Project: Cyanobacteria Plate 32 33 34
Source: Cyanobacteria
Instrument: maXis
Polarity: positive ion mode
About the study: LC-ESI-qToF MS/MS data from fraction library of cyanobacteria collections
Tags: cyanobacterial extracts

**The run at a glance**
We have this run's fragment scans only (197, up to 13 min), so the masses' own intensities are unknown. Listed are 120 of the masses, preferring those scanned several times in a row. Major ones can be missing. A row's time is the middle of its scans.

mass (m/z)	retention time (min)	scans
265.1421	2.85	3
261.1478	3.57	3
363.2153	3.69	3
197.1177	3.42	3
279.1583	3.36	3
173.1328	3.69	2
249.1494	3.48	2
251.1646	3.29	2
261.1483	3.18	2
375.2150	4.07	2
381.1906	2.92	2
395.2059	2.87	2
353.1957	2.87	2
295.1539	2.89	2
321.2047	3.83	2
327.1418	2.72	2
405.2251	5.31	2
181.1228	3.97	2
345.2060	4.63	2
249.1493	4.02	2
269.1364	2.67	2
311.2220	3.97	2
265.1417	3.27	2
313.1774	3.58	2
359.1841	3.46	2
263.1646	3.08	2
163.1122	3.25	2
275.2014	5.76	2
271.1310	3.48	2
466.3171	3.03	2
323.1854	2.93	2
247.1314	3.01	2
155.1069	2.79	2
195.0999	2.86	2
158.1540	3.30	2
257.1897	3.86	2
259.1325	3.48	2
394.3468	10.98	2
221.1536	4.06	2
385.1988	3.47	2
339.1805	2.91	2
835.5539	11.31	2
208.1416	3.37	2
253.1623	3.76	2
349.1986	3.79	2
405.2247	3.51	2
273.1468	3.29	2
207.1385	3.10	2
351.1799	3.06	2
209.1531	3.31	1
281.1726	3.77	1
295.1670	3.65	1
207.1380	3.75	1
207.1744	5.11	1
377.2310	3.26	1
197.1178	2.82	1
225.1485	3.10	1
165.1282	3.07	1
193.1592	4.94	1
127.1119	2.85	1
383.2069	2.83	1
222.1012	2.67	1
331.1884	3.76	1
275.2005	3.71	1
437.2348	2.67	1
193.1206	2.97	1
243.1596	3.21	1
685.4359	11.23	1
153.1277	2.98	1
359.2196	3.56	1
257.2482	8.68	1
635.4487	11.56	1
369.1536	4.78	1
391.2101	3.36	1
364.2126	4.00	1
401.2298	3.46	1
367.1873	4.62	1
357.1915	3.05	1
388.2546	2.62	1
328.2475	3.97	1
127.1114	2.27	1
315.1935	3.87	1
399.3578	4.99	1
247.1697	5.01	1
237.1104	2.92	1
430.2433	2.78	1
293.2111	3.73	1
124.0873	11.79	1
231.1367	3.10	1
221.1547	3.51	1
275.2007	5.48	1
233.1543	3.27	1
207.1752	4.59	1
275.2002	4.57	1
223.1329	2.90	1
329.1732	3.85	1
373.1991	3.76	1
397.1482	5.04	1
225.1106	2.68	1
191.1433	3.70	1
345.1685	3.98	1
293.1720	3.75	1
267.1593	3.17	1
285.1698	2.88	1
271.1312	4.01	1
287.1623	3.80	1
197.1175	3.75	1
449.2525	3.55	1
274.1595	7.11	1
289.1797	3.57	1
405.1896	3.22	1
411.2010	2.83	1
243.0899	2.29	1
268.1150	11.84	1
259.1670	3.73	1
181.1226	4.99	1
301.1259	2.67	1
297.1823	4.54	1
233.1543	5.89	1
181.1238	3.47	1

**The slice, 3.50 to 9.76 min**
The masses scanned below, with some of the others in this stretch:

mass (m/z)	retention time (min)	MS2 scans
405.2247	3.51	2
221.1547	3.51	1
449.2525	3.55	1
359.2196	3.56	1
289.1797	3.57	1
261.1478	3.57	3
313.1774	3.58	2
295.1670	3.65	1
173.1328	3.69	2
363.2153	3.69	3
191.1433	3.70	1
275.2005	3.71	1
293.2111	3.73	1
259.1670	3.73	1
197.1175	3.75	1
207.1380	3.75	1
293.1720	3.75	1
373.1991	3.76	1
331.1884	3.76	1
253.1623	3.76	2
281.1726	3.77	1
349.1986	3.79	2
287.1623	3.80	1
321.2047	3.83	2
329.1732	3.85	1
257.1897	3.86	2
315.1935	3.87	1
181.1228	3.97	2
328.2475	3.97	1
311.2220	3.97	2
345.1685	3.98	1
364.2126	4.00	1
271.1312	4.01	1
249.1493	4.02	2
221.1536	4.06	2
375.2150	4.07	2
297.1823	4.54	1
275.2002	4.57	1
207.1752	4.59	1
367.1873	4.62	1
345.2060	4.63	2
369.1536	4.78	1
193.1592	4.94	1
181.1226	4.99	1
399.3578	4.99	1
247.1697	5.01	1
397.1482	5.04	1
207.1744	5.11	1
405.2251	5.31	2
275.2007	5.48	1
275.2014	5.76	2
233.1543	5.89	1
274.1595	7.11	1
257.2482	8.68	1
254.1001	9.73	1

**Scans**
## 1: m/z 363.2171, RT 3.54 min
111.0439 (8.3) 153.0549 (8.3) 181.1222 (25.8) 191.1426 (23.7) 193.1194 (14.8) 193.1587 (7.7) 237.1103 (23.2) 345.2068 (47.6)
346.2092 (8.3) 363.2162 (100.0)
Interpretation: Likely formula C21H30O5 ([M+H]+, ion C21H31O5+).
Assigned peaks: 111.0439 C6H7O2+; 153.0549 C8H9O3+; 181.1222 C11H17O2+; 193.1587 C13H21O+; 345.2068 C21H29O4+ (loss of H2O); 363.2162 precursor

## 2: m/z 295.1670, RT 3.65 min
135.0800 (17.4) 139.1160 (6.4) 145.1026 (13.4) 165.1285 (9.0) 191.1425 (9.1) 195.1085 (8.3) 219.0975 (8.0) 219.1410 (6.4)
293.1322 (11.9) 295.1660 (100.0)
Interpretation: No confident formula. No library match.

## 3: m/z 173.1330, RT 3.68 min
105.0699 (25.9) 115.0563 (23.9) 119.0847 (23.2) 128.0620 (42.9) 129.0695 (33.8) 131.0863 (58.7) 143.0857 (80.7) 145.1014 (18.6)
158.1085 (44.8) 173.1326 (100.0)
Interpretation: The ion is C13H17+.
Assigned peaks: 105.0699 C8H9+ (loss of C5H8); 119.0847 C9H11+ (loss of C4H6); 129.0695 C10H9+ (loss of C3H8); 131.0863 C10H11+ (loss of C3H6); 143.0857 C11H11+ (loss of C2H6); 158.1085 C12H14+•; 173.1326 precursor

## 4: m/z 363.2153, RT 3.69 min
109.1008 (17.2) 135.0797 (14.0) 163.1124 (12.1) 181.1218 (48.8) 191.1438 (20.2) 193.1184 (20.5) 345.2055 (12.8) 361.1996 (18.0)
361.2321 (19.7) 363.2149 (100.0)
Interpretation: Tentative composition C21H31O5+. A better scan would help confirm this.

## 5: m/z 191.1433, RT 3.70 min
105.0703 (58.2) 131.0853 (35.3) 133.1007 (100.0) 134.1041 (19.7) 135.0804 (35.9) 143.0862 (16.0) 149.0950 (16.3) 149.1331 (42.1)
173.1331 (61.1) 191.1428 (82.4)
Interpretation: The ion is C13H19O+.
Assigned peaks: 105.0703 C8H9+ (loss of C5H10O); 131.0853 C10H11+ (loss of C3H8O); 143.0862 C11H11+; 149.0950 C10H13O+ (loss of C3H6); 149.1331 C11H17+ (loss of C2H2O); 173.1331 C13H17+ (loss of H2O)

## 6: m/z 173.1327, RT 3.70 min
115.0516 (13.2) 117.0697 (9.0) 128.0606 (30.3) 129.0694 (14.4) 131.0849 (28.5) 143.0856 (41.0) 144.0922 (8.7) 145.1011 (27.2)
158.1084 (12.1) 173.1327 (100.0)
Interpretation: The ion is C13H17+. Another ion of the same compound would help confirm this.
Assigned peaks: 117.0697 C9H9+ (loss of C4H8); 129.0694 C10H9+ (loss of C3H8); 131.0849 C10H11+ (loss of C3H6); 143.0856 C11H11+ (loss of C2H6); 144.0922 C11H12+•; 158.1084 C12H14+•; 173.1327 precursor

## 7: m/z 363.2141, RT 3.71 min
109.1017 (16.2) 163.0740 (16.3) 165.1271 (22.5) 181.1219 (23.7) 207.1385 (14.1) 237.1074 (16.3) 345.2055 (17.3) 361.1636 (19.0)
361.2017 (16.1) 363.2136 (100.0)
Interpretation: Tentative composition C21H31O5+. A better scan would help confirm this.

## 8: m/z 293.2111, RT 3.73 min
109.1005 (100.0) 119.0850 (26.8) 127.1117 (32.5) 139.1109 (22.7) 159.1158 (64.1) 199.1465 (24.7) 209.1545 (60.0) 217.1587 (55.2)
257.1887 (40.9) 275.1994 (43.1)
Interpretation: The ion is C18H29O3+.
Assigned peaks: 109.1005 C8H13+; 119.0850 C9H11+; 127.1117 C8H15O+; 139.1109 C9H15O+; 159.1158 C12H15+; 209.1545 C13H21O2+ (loss of C5H8O); 217.1587 C15H21O+ (loss of C3H8O2); 257.1887 C18H25O+ (loss of 2 H2O); 275.1994 C18H27O2+ (loss of H2O)

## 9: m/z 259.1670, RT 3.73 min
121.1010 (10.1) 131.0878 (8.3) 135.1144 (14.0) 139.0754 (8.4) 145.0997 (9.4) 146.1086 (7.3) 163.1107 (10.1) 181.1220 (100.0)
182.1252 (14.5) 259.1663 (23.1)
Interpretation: Tentative composition C12H23N2O4+. The call may need more than this one scan.
Assigned peaks: 139.0754 C8H11O2+; 181.1220 C11H17O2+ (loss of CH6N2O2); 259.1663 precursor

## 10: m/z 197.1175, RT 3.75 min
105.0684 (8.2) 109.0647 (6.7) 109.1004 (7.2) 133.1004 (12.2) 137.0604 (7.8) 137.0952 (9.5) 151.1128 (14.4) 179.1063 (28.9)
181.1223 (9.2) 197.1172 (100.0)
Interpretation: The ion is C11H17O3+.
Assigned peaks: 109.0647 C7H9O+ (loss of C4H8O2); 109.1004 C8H13+ (loss of C3H4O3); 137.0604 C8H9O2+ (loss of C3H8O); 137.0952 C9H13O+ (loss of C2H4O2); 179.1063 C11H15O2+ (loss of H2O); 197.1172 precursor

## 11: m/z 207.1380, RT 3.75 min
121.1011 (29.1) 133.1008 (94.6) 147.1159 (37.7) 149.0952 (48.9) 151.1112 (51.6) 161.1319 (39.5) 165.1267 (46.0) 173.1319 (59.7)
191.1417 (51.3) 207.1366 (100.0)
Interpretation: The ion is C13H19O2+.
Assigned peaks: 147.1159 C11H15+ (loss of C2H4O2); 149.0952 C10H13O+ (loss of C3H6O); 151.1112 C10H15O+ (loss of C3H4O); 161.1319 C12H17+ (loss of CH2O2); 165.1267 C11H17O+ (loss of C2H2O); 207.1366 precursor

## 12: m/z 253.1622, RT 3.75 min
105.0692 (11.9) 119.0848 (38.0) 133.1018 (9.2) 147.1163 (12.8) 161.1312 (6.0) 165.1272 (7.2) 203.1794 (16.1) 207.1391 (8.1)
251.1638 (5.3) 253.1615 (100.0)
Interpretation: Tentative composition C15H25OS+. A better scan would help confirm this.
Assigned peaks: 105.0692 C8H9+; 119.0848 C9H11+; 147.1163 C11H15+; 165.1272 C11H17O+ (loss of C4H8S); 203.1794 C15H23+ (loss of H2OS); 253.1615 precursor

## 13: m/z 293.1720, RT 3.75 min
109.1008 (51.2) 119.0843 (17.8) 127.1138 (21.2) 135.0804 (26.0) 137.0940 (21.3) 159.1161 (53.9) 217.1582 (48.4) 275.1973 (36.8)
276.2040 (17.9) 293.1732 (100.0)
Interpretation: Tentative composition C15H26NaO4+.
Assigned peaks: 109.1008 C8H13+; 137.0940 C7H14NaO+; 159.1161 C12H15+; 217.1582 C15H21O+; 293.1732 precursor

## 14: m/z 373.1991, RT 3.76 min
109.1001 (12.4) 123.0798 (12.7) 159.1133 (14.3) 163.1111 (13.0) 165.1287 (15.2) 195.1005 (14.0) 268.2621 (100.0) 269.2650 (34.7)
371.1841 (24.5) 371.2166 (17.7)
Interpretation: Tentative composition C20H30NaO5+.

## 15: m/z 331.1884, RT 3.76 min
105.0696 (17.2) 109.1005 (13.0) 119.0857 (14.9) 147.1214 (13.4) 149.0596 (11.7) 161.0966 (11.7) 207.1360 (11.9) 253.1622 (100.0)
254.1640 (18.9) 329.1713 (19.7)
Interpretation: Tentative composition C18H28NaO4+.

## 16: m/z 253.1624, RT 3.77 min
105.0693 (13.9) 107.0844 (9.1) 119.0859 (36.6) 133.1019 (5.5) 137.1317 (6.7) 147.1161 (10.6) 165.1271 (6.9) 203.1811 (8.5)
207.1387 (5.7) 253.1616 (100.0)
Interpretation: Tentative composition C15H25OS+. A better scan would help confirm this.
Assigned peaks: 105.0693 C8H9+; 107.0844 C8H11+; 119.0859 C9H11+; 137.1317 C10H17+; 147.1161 C11H15+; 165.1271 C11H17O+ (loss of C4H8S); 253.1616 precursor

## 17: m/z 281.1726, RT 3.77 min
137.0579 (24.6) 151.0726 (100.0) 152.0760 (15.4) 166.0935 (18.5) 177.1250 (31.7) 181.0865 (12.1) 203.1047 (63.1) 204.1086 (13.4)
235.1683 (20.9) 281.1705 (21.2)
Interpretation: Tentative composition C14H26NaO4+.
Ranked candidates for C14H26O4 [M+Na]+: 0.23 Valproate pivoxil, CCCC(CCC)C(=O)OCOC(=O)C(C)(C)C; 0.77 not listed
Assigned peaks: 137.0579 C6H10NaO2+; 151.0726 C7H12NaO2+; 177.1250 C10H18NaO+; 235.1683 C13H24NaO2+ (loss of CH2O2); 281.1705 precursor

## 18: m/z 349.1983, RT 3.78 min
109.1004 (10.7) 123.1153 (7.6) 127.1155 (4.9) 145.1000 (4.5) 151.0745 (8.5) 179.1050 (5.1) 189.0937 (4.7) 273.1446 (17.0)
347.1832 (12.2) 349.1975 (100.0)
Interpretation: Tentative composition C18H30NaO5+. Another ion of the same compound would help confirm this.
Assigned peaks: 109.1004 C8H13+; 151.0745 C9H11O2+; 179.1050 C9H16NaO2+; 273.1446 C15H22NaO3+ (loss of C3H8O2); 349.1975 precursor

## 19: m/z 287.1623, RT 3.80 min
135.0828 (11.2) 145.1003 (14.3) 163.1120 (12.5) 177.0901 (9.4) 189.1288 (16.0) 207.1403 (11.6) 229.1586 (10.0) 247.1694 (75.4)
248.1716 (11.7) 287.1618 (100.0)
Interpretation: Tentative composition C16H24NaO3+.
Ranked candidates for C16H24O3 [M+Na]+: 0.10 3,5-ditert-butyl-2-methoxybenzoic acid, COc1c(C(=O)O)cc(C(C)(C)C)cc1C(C)(C)C; 0.90 not listed
Assigned peaks: 177.0901 C11H13O2+; 229.1586 C16H21O+; 247.1694 C16H23O2+ (loss of HNaO); 287.1618 precursor

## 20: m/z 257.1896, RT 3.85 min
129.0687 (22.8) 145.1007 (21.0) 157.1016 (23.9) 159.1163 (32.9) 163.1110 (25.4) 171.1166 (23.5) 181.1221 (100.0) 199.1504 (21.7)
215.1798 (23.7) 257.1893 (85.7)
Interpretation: Tentative composition C18H25O+.
Ranked candidates for C18H24O [M+H]+: 0.10 1,4,6,6,8,8-hexamethyl-2,7-dihydro-1H-as-indacen-3-one, Cc1cc2c(c3c1C(=O)CC3C)C(C)(C)CC2(C)C; 0.09 CC12CCC3C(C=C4C=CCCC43C)C1CCC2=O; 0.81 not listed
Assigned peaks: 157.1016 C12H13+; 159.1163 C12H15+ (loss of C6H10O); 171.1166 C13H15+ (loss of C5H10O); 215.1798 C16H23+ (loss of C2H2O); 257.1893 precursor

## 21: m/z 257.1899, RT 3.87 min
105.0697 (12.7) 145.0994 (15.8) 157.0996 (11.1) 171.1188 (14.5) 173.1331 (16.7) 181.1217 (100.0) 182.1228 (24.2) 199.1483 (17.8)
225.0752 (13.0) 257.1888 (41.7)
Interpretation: Tentative composition C18H25O+. Much of the strong signal is not assigned to this ion.

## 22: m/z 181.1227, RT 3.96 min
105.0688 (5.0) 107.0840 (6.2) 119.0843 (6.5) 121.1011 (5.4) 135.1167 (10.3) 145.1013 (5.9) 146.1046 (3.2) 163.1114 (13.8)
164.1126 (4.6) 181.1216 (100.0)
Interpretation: [M+H]+ of C11H16O2, probably Dihydroactinidiolide, CC1(C)CCCC2(C)OC(=O)C=C12.
Ranked candidates for C11H16O2 [M+H]+: 0.74 Dihydroactinidiolide, CC1(C)CCCC2(C)OC(=O)C=C12; 0.06 3,6,6-trimethyl-4,5,7,7a-tetrahydro-1-benzofuran-2-one, CC1=C2CCC(C)(C)CC2OC1=O; 0.05 3,4-dimethyl-1-oxaspiro[4.5]dec-3-en-2-one, CC1=C(C)C2(CCCCC2)OC1=O; 0.15 not listed
Assigned peaks: 105.0688 C8H9+ (loss of C3H8O2); 135.1167 C10H15+ (loss of CH2O2); 181.1216 precursor

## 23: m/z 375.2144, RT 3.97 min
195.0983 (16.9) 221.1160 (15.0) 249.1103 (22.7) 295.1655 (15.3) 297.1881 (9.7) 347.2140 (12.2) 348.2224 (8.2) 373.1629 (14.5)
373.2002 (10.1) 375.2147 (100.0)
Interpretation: Tentative composition C20H32NaO5+.
Assigned peaks: 195.0983 C9H16NaO3+; 375.2147 precursor

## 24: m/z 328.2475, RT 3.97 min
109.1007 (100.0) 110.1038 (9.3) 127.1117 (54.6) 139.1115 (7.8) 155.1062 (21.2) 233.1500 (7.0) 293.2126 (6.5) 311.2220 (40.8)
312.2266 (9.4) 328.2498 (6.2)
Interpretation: Likely formula C18H30O4 ([M+NH4]+, ion C18H34NO4+).
Assigned peaks: 109.1007 C8H13+; 127.1117 C8H15O+; 139.1115 C9H15O+; 155.1062 C9H15O2+; 293.2126 C18H29O3+ (loss of H2O + NH3); 311.2220 C18H31O4+ (loss of NH3); 328.2498 precursor

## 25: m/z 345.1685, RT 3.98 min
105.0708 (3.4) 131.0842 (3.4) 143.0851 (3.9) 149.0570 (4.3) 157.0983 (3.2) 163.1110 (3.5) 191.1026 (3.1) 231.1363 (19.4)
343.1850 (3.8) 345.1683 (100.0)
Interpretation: Small ions: 143.0851 C11H11+, 105.0708 C8H9+. No confident formula. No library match.

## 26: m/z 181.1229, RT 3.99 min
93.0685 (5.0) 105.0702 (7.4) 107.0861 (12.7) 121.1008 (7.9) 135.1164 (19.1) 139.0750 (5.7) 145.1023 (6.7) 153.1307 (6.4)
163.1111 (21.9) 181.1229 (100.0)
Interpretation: The ion is C11H17O2+. Class: Benzofurans.
Assigned peaks: 105.0702 C8H9+ (loss of C3H8O2); 107.0861 C8H11+ (loss of C3H6O2); 135.1164 C10H15+ (loss of CH2O2); 139.0750 C8H11O2+ (loss of C3H6); 181.1229 precursor

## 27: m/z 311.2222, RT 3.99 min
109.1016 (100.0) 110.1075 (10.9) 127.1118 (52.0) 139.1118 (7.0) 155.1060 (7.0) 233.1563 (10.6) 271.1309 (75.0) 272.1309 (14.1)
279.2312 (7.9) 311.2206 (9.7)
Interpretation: Comes out with scan 24, and the two masses fit one molecule, C18H30O4, as [M+NH4]+ there and [M+H]+ here. The ion is then C18H31O4+.
Assigned peaks: 109.1016 C8H13+; 127.1118 C8H15O+; 139.1118 C9H15O+; 155.1060 C9H15O2+; 311.2206 precursor

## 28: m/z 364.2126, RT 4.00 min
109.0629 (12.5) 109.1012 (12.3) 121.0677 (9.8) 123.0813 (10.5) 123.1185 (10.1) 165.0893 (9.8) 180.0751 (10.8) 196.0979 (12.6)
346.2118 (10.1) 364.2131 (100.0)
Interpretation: Tentative composition C20H30NO5+.

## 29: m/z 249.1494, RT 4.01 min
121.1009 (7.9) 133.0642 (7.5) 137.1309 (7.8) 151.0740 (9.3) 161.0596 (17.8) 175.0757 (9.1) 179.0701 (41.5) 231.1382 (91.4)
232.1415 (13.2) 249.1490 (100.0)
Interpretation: Likely formula C15H20O3 ([M+H]+, ion C15H21O3+).
Assigned peaks: 133.0642 C9H9O+; 161.0596 C10H9O2+ (loss of C5H12O); 175.0757 C11H11O2+ (loss of C4H10O); 179.0701 C10H11O3+ (loss of C5H10); 231.1382 C15H19O2+ (loss of H2O); 249.1490 precursor

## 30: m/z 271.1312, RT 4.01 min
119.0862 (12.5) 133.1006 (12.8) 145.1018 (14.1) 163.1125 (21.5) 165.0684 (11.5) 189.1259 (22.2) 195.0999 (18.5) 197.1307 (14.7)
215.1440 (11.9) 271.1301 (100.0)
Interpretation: Elutes with scan 29, and the two masses fit one molecule, C15H20O3, as [M+H]+ there and [M+Na]+ here. So this ion is probably C15H20NaO3+.
Assigned peaks: 119.0862 C9H11+; 189.1259 C11H18NaO+ (loss of C4H2O2); 195.0999 C9H16NaO3+ (loss of C6H4); 271.1301 precursor

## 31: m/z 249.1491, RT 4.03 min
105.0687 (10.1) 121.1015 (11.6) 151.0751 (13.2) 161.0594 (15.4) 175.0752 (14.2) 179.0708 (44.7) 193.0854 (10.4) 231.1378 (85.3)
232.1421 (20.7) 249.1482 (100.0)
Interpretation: The ion is C15H21O3+.
Assigned peaks: 151.0751 C9H11O2+ (loss of C6H10O); 161.0594 C10H9O2+ (loss of C5H12O); 175.0752 C11H11O2+ (loss of C4H10O); 179.0708 C10H11O3+ (loss of C5H10); 193.0854 C11H13O3+ (loss of C4H8); 231.1378 C15H19O2+ (loss of H2O); 249.1482 precursor

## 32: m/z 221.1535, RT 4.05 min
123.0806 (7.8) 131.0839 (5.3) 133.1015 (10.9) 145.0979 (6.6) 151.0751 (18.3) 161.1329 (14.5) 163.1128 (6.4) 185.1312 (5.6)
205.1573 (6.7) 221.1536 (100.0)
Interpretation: The ion is C14H21O2+.
Assigned peaks: 151.0751 C9H11O2+ (loss of C5H10); 161.1329 C12H17+ (loss of C2H4O2); 185.1312 C14H17+ (loss of 2 H2O); 221.1536 precursor

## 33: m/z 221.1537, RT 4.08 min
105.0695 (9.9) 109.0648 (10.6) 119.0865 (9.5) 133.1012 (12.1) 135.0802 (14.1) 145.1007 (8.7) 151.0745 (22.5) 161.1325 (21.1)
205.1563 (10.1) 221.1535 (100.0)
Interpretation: The ion is C14H21O2+.
Assigned peaks: 105.0695 C8H9+; 109.0648 C7H9O+; 119.0865 C9H11+; 151.0745 C9H11O2+ (loss of C5H10); 161.1325 C12H17+ (loss of C2H4O2); 221.1535 precursor

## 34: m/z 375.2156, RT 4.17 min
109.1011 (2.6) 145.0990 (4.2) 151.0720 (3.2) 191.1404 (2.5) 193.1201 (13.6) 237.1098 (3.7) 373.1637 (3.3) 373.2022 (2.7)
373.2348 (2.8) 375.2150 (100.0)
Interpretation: Small ions: 109.1011 C8H13+. No confident formula. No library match.

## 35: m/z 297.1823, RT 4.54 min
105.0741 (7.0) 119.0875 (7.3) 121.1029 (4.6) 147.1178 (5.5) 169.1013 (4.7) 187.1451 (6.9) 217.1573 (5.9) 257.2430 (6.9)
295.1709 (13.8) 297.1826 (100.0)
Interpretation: The ion is C18H26NaO2+. Another ion of the same compound would help confirm this.

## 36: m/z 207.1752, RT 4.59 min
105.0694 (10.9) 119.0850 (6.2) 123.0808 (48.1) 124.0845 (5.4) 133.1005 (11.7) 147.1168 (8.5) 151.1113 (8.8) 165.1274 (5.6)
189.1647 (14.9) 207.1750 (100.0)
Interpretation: The ion is C14H23O+.
Assigned peaks: 105.0694 C8H9+; 119.0850 C9H11+ (loss of C5H12O); 147.1168 C11H15+ (loss of C3H8O); 151.1113 C10H15O+ (loss of C4H8); 165.1274 C11H17O+ (loss of C3H6); 189.1647 C14H21+ (loss of H2O); 207.1750 precursor

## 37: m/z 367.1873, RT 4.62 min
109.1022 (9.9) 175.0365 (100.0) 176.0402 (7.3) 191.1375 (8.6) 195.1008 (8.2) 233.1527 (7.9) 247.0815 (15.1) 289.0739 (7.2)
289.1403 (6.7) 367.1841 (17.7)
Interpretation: The ion is C21H28NaO4+. Another ion of the same compound would help confirm this.
Assigned peaks: 109.1022 C8H13+; 175.0365 C8H8NaO3+; 195.1008 C11H15O3+; 289.1403 C15H22NaO4+ (loss of C6H6); 367.1841 precursor

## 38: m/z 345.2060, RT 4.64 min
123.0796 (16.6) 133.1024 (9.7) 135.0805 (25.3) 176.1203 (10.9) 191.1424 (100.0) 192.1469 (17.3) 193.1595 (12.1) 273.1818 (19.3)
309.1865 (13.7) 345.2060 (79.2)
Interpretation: The ion is C21H29O4+.
Assigned peaks: 176.1203 C12H16O+•; 193.1595 C13H21O+; 309.1865 C21H25O2+ (loss of 2 H2O); 345.2060 precursor

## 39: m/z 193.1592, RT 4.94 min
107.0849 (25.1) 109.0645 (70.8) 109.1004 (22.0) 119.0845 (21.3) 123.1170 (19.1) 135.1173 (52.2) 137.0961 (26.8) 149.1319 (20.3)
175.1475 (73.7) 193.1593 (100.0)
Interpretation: The ion is C13H21O+.
Ranked candidates for C13H20O [M+H]+: 0.39 Ionone, CC(=O)C=CC1C(C)=CCCC1(C)C; 0.10 pseudoionone, CC(=O)C=CC=C(C)CCC=C(C)C; 0.04 7-methyl-4-propan-2-yl-1,3,3a,4,5,7a-hexahydroinden-2-one, CC1=CCC(C(C)C)C2CC(=O)CC12; 0.47 not listed
Assigned peaks: 107.0849 C8H11+ (loss of C5H10O); 109.0645 C7H9O+ (loss of C6H12); 109.1004 C8H13+ (loss of C5H8O); 119.0845 C9H11+ (loss of C4H10O); 123.1170 C9H15+ (loss of C4H6O); 135.1173 C10H15+ (loss of C3H6O); 137.0961 C9H13O+ (loss of C4H8); 149.1319 C11H17+ (loss of C2H4O); 175.1475 C13H19+ (loss of H2O); 193.1593 precursor

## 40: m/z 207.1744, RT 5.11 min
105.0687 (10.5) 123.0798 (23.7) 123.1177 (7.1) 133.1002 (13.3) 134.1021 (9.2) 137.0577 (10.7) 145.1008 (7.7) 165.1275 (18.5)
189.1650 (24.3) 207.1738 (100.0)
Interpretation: The ion is C14H23O+.
Assigned peaks: 123.1177 C9H15+ (loss of C5H8O); 165.1275 C11H17O+ (loss of C3H6); 207.1738 precursor

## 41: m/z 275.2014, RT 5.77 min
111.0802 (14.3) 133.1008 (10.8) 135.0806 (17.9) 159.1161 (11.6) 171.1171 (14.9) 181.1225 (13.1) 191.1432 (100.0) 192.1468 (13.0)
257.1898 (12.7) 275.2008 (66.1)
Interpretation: The ion is C18H27O2+.
Assigned peaks: 111.0802 C7H11O+; 159.1161 C12H15+; 171.1171 C13H15+; 181.1225 C11H17O2+ (loss of C7H10); 257.1898 C18H25O+ (loss of H2O); 275.2008 precursor

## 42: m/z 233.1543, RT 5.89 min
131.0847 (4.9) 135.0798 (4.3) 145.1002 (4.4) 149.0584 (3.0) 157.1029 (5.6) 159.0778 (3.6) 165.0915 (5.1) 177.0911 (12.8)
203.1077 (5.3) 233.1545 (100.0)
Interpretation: Likely formula C15H20O2 ([M+H]+, ion C15H21O2+).
Assigned peaks: 131.0847 C10H11+; 165.0915 C10H13O2+ (loss of C5H8); 177.0911 C11H13O2+ (loss of C4H8); 203.1077 C13H15O2+ (loss of C2H6); 233.1545 precursor

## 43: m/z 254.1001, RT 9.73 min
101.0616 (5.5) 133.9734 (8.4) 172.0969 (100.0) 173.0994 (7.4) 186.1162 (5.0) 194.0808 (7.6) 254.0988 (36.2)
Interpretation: Likely formula C10H17NO5 ([M+Na]+, ion C10H17NNaO5+).
Ranked candidates for C10H17NO5 [M+Na]+: 0.42 2-[acetyl(2-acetyloxyethyl)amino]ethyl acetate, CC(=O)OCCN(CCOC(C)=O)C(C)=O; 0.04 (2-acetamido-3-acetyloxybutyl) acetate, CC(=O)NC(COC(C)=O)C(C)OC(C)=O; 0.03 CC(=O)OCC(COC(C)=O)N(C)C(C)=O (in silico); 0.51 not listed
Assigned peaks: 172.0969 C8H14NO3+ (loss of C2H3NaO2); 194.0808 C10H12NO3+; 254.0988 precursor

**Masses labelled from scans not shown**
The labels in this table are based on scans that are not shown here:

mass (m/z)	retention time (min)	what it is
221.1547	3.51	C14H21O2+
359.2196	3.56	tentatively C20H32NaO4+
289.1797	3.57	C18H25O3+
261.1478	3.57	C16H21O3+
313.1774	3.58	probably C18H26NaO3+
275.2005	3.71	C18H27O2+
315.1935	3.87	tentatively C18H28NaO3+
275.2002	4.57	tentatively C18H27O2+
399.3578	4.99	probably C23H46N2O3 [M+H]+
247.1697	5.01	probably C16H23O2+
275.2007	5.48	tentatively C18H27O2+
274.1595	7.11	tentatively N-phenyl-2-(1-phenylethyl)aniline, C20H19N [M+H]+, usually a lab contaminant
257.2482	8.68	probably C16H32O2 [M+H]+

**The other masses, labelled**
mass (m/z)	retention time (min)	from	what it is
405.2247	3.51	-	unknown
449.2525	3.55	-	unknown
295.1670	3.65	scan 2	unknown
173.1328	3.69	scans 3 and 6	C13H17+
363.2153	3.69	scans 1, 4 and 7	probably C21H30O5 [M+H]+
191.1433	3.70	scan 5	C13H19O+
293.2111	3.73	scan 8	C18H29O3+
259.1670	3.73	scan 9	tentatively C12H23N2O4+
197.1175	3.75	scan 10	C11H17O3+
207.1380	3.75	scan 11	C13H19O2+
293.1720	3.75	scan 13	tentatively C15H26NaO4+
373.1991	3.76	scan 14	tentatively C20H30NaO5+
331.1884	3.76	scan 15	tentatively C18H28NaO4+
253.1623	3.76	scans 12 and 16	tentatively C15H25OS+
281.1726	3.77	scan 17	tentatively C14H26NaO4+
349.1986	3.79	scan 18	tentatively C18H30NaO5+
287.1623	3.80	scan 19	tentatively C16H24NaO3+
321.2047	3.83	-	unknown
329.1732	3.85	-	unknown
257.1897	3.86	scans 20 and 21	tentatively C18H25O+
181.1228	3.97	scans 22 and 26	likely Dihydroactinidiolide, C11H16O2 [M+H]+
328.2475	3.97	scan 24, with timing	probably [M+NH4]+ of the molecule that gives 311.2220 (C18H30O4)
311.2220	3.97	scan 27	probably C18H30O4 [M+H]+
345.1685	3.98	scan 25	unknown
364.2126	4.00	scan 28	tentatively C20H30NO5+
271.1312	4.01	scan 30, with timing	probably [M+Na]+ of the molecule that gives 249.1493 (C15H20O3)
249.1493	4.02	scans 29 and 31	probably C15H20O3 [M+H]+
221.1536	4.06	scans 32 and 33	C14H21O2+
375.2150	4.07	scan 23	tentatively C20H32NaO5+
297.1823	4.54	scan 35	probably C18H26NaO2+
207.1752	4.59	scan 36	C14H23O+
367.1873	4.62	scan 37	probably C21H28NaO4+
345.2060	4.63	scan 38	C21H29O4+
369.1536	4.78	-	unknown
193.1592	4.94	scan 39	C13H21O+
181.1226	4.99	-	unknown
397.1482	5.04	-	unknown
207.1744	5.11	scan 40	C14H23O+
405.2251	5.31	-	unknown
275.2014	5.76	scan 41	C18H27O2+
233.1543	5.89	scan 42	probably C15H20O2 [M+H]+
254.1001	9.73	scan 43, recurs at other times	probably C10H17NO5 [M+Na]+ (perhaps background, or a peak's tail)

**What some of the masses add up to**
- At 3.97 min, 2 masses probably come from one molecule, C18H30O4: 311.2220 [M+H]+ and 328.2475 [M+NH4]+.
- At 4.02 min, 2 masses probably come from one molecule, C15H20O3: 249.1493 [M+H]+ and 271.1312 [M+Na]+.